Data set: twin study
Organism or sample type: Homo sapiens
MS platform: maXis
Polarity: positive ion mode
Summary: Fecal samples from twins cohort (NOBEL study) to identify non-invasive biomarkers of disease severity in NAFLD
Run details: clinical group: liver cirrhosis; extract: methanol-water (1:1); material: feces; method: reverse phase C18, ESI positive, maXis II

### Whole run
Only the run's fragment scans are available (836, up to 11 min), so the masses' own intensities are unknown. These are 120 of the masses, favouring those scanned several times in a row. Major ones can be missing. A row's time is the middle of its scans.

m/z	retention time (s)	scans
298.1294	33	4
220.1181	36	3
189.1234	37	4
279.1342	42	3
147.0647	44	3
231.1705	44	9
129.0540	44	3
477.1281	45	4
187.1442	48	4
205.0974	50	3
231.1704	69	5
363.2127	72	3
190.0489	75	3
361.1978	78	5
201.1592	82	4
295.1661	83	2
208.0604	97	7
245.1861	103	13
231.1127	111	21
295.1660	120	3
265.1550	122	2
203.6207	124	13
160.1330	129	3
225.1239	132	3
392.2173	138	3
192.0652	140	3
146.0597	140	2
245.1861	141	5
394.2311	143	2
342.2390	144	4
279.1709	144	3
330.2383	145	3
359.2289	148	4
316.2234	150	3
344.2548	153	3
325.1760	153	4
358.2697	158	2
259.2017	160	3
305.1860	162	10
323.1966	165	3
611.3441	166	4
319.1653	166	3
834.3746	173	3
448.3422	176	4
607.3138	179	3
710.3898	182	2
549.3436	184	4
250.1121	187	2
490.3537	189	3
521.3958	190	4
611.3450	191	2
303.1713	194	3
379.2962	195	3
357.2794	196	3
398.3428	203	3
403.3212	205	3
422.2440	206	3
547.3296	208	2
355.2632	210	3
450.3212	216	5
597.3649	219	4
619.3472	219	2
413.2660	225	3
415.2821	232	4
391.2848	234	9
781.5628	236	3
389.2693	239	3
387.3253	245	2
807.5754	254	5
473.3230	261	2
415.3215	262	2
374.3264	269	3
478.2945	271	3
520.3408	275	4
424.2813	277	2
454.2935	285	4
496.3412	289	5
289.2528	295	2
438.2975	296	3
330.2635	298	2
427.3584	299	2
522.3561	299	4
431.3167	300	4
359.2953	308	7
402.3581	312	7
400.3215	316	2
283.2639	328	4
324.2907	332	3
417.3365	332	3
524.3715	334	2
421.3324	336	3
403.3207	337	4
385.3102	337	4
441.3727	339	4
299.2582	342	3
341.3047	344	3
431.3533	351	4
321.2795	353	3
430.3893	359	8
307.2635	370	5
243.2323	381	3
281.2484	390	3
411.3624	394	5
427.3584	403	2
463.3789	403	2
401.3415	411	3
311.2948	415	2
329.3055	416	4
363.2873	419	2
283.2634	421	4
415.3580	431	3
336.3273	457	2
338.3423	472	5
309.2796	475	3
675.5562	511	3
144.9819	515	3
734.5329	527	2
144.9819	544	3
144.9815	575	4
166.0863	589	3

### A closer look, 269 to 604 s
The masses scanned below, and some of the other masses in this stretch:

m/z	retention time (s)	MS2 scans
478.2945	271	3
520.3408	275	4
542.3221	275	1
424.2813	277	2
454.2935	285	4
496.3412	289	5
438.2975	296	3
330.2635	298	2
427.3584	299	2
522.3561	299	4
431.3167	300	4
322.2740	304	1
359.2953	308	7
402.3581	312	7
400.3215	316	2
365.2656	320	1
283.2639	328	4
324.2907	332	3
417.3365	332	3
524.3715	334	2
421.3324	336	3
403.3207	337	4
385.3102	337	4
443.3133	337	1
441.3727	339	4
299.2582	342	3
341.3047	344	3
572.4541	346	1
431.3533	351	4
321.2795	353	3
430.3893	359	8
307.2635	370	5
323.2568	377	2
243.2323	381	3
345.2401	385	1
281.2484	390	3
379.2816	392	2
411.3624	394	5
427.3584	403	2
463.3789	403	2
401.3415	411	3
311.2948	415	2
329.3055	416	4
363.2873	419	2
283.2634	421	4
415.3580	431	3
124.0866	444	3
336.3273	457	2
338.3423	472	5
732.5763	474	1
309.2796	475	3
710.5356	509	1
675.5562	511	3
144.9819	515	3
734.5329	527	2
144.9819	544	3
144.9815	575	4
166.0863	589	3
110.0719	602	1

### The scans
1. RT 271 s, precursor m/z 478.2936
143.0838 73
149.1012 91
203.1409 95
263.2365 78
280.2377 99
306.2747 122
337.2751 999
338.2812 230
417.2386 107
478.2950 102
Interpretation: Fragments are those of a lysophosphatidylethanolamine. Mass fits LPE 18:2, C23H44NO7P, as [M+H]+. The chain is known only by its carbons and double bonds.
Peak assignments:
- 263.2365: C18H31O+
- 337.2751: C21H37O3+ (C2H8NO4P lost)
- 417.2386: C21H38O6P+ (C2H7NO lost)
- 478.2950: C23H45NO7P+ precursor

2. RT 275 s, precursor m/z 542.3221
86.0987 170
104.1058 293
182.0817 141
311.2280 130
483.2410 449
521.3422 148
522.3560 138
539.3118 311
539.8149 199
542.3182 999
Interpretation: Composition C26H50NNaO7P+; not identified further. This ion alone may not settle the call.

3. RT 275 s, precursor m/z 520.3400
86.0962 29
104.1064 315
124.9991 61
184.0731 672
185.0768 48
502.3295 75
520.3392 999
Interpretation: LPC 18:2, C26H50NO7P, [M+H]+; lysophosphatidylcholine by its class-specific fragments. The chain is known only by its carbons and double bonds.
Peak assignments:
- 86.0962: C5H12N+
- 104.1064: C5H14NO+
- 124.9991: C2H6O4P+
- 184.0731: C5H15NO4P+
- 502.3295: C26H49NO6P+ (H2O lost)
- 520.3392: C26H51NO7P+ precursor

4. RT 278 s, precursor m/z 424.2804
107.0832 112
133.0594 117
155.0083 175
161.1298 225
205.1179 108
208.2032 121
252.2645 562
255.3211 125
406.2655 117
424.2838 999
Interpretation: Ion formula probably C20H43NO6P+. This scan alone may not settle the call.

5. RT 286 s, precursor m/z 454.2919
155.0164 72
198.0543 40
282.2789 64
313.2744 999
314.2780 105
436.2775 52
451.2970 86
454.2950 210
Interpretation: Level 3: LPE 16:0 | C21H44NO7P | [M+H]+.
Peak assignments:
- 282.2789: C18H36NO+ (C3H9O6P lost)
- 313.2744: C19H37O3+ (C2H8NO4P lost)
- 454.2950: C21H45NO7P+ precursor

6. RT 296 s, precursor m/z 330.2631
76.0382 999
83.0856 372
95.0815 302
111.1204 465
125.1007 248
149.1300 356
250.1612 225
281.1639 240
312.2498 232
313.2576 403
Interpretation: Likely formula C18H35NO4 ([M+H]+, ion C18H36NO4+).

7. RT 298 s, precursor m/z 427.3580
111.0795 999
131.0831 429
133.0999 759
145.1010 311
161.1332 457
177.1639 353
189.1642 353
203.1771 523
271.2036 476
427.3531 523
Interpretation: Composition C29H47O2+; not identified further.

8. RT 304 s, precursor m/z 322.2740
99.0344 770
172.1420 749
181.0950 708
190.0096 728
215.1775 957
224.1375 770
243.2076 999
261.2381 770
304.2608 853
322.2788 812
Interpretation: Composition C20H36NO2+; not identified further. Some main peaks are unassigned, so the spectrum may be mixed.

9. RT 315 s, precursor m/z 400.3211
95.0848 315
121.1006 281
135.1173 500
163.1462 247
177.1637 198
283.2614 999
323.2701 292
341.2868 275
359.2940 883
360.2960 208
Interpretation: Ion formula probably C26H42NO2+.
Possible structures for C26H43NO3 [M+H-H2O]+ (probability):
- CC(=O)NC1CCC2(C)C(CCC3C2CCC2(C)C(C(C)CCC(=O)O)CCC32)C1 0.16
- other 0.84
Peak assignments:
- 95.0848: C7H11+
- 121.1006: C9H13+
- 135.1173: C10H15+
- 177.1637: C13H21+
- 283.2614: C18H35O2+ (C8H7N lost)
- 359.2940: C24H39O2+ (C2H3N lost)

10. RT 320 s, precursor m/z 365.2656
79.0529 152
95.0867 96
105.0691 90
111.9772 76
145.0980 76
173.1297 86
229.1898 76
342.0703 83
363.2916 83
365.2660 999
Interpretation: Ion formula probably C20H38NaO4+. This scan alone may not settle the call.

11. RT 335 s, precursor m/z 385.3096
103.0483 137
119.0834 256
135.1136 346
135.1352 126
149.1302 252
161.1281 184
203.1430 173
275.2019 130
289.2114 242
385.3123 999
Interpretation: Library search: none. No formula scored well.

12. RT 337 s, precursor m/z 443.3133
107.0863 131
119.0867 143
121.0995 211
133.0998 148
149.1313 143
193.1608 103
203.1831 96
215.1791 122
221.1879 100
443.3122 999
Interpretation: Ion formula probably C26H44NaO4+. This ion alone may not settle the call.
Peak assignments:
- 107.0863: C8H11+
- 133.0998: C10H13+
- 149.1313: C11H17+
- 215.1791: C16H23+
- 443.3122: C26H44NaO4+ precursor

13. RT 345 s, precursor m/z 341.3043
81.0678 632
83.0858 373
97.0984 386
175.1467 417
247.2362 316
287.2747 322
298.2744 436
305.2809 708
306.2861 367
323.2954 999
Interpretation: Composition C21H41O3+; not identified further.

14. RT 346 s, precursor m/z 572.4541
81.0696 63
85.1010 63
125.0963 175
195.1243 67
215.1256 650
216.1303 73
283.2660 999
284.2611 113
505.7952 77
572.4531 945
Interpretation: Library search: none. No formula scored well. By mass alone: 125.0963 C8H13O+, 85.1010 C6H13+, 81.0696 C6H9+.

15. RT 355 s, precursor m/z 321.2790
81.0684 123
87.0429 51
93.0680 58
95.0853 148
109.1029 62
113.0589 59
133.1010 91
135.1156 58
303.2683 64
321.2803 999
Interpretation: Tentatively the lipid FA 21:3 (C21H36O2, [M+H]+).
Peak assignments:
- 87.0429: C4H7O2+
- 95.0853: C7H11+
- 113.0589: C6H9O2+
- 133.1010: C10H13+ (C11H24O2 lost)
- 135.1156: C10H15+ (C11H22O2 lost)
- 303.2683: C21H35O+ (H2O lost)
- 321.2803: C21H37O2+ precursor

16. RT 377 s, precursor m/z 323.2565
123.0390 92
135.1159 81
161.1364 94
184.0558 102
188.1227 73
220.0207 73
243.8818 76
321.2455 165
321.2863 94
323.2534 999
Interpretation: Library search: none. No formula scored well. By mass alone: 135.1159 C10H15+.

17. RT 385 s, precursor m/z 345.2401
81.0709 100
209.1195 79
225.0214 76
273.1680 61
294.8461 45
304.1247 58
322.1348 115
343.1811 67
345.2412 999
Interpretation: Composition C20H34NaO3+; not identified further. This ion alone may not settle the call.

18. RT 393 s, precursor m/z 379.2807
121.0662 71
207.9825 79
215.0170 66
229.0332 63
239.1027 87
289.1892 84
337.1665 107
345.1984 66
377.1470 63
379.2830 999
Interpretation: Ion formula probably C21H40NaO4+. This ion alone may not settle the call.

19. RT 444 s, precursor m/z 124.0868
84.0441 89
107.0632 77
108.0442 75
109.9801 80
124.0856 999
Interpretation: Likely formula C6H9N3 ([M+H]+, ion C6H10N3+).

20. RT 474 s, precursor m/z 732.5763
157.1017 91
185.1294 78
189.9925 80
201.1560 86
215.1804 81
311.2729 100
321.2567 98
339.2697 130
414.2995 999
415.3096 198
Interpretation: Ion formula probably C44H78NO7+.
Peak assignments:
- 157.1017: C12H13+
- 215.1804: C16H23+
- 311.2729: C23H35+
- 321.2567: C24H33+
- 339.2697: C24H35O+
- 414.2995: C26H40NO3+
- 415.3096: C26H41NO3+•

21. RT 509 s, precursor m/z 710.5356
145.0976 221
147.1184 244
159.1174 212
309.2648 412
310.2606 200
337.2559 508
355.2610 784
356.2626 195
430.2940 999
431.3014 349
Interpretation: Ion formula probably C44H72NO6+.
Peak assignments:
- 159.1174: C12H15+
- 337.2559: C17H37O6+
- 355.2610: C24H35O2+
- 430.2940: C26H40NO4+
- 431.3014: C26H41NO4+•

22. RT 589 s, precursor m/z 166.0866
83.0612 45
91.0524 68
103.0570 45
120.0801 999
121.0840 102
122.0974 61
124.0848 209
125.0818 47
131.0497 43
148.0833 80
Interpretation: Likely Phenylalanine, NC(Cc1ccccc1)C(=O)O (C9H11NO2, [M+H]+). Likely class: Carboxylic acids and derivatives.
Possible structures for C9H11NO2 [M+H]+ (probability):
- Phenylalanine, NC(Cc1ccccc1)C(=O)O 0.89
- other 0.11
Peak assignments:
- 120.0801: C8H10N+ phenylalanine immonium
- 131.0497: C9H7O+ (H2O + NH3 lost)

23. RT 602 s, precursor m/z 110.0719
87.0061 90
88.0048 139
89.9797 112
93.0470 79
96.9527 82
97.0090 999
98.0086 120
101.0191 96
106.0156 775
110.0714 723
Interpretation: Likely formula C5H7N3 ([M+H]+, ion C5H8N3+). Some main peaks are unassigned, so the spectrum may be mixed.

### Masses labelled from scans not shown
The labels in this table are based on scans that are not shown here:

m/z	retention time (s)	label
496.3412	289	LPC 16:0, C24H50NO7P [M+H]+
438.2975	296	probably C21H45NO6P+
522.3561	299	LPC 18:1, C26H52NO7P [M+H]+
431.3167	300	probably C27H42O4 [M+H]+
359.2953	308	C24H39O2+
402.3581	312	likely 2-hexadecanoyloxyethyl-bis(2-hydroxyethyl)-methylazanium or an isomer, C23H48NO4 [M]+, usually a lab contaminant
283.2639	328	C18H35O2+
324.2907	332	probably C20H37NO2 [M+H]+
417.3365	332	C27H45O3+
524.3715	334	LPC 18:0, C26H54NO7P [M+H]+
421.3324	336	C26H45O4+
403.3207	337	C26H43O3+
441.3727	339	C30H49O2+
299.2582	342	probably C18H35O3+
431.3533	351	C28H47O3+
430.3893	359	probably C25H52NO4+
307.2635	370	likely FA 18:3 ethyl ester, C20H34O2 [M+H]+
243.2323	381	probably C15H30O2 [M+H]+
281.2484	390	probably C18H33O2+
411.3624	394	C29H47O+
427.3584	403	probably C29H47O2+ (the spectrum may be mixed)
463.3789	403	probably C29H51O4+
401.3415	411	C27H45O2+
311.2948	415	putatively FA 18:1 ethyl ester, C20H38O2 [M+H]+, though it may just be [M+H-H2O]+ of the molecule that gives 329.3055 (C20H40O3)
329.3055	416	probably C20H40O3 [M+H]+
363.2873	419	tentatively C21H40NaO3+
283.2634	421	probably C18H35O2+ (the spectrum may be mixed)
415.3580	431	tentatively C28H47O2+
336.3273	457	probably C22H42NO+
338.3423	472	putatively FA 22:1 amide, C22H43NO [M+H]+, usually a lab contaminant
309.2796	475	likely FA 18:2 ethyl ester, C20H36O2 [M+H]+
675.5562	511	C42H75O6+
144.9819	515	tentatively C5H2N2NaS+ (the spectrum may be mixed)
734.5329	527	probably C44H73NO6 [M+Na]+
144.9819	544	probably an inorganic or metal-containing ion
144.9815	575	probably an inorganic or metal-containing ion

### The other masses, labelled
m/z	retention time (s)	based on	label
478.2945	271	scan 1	LPE 18:2, C23H44NO7P [M+H]+
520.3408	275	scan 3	LPC 18:2, C26H50NO7P [M+H]+
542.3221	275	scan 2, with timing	probably [M+Na]+ of the molecule that gives 520.3408 (LPC 18:2)
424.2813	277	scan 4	tentatively C20H43NO6P+
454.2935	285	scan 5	LPE 16:0, C21H44NO7P [M+H]+
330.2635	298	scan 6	probably C18H35NO4 [M+H]+
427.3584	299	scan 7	probably C29H47O2+
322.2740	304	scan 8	probably C20H36NO2+ (the spectrum may be mixed)
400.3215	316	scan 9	tentatively C26H42NO2+
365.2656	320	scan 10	tentatively C20H38NaO4+
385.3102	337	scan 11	no label
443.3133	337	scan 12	tentatively C26H44NaO4+
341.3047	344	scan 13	probably C21H41O3+
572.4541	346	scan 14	no label
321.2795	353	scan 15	tentatively FA 21:3, C21H36O2 [M+H]+
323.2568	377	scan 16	no label
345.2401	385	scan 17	probably C20H34NaO3+
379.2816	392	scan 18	tentatively C21H40NaO4+
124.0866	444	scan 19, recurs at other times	probably C6H9N3 [M+H]+ (perhaps background, or a peak's tail)
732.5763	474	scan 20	tentatively C44H78NO7+
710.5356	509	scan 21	tentatively C44H72NO6+
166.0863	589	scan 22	likely Phenylalanine, C9H11NO2 [M+H]+
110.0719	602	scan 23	probably C5H7N3 [M+H]+ (the spectrum may be mixed)

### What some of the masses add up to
- At 275 s, 2 masses probably come from one molecule, LPC 18:2 (C26H50NO7P): 520.3408 [M+H]+ and 542.3221 [M+Na]+.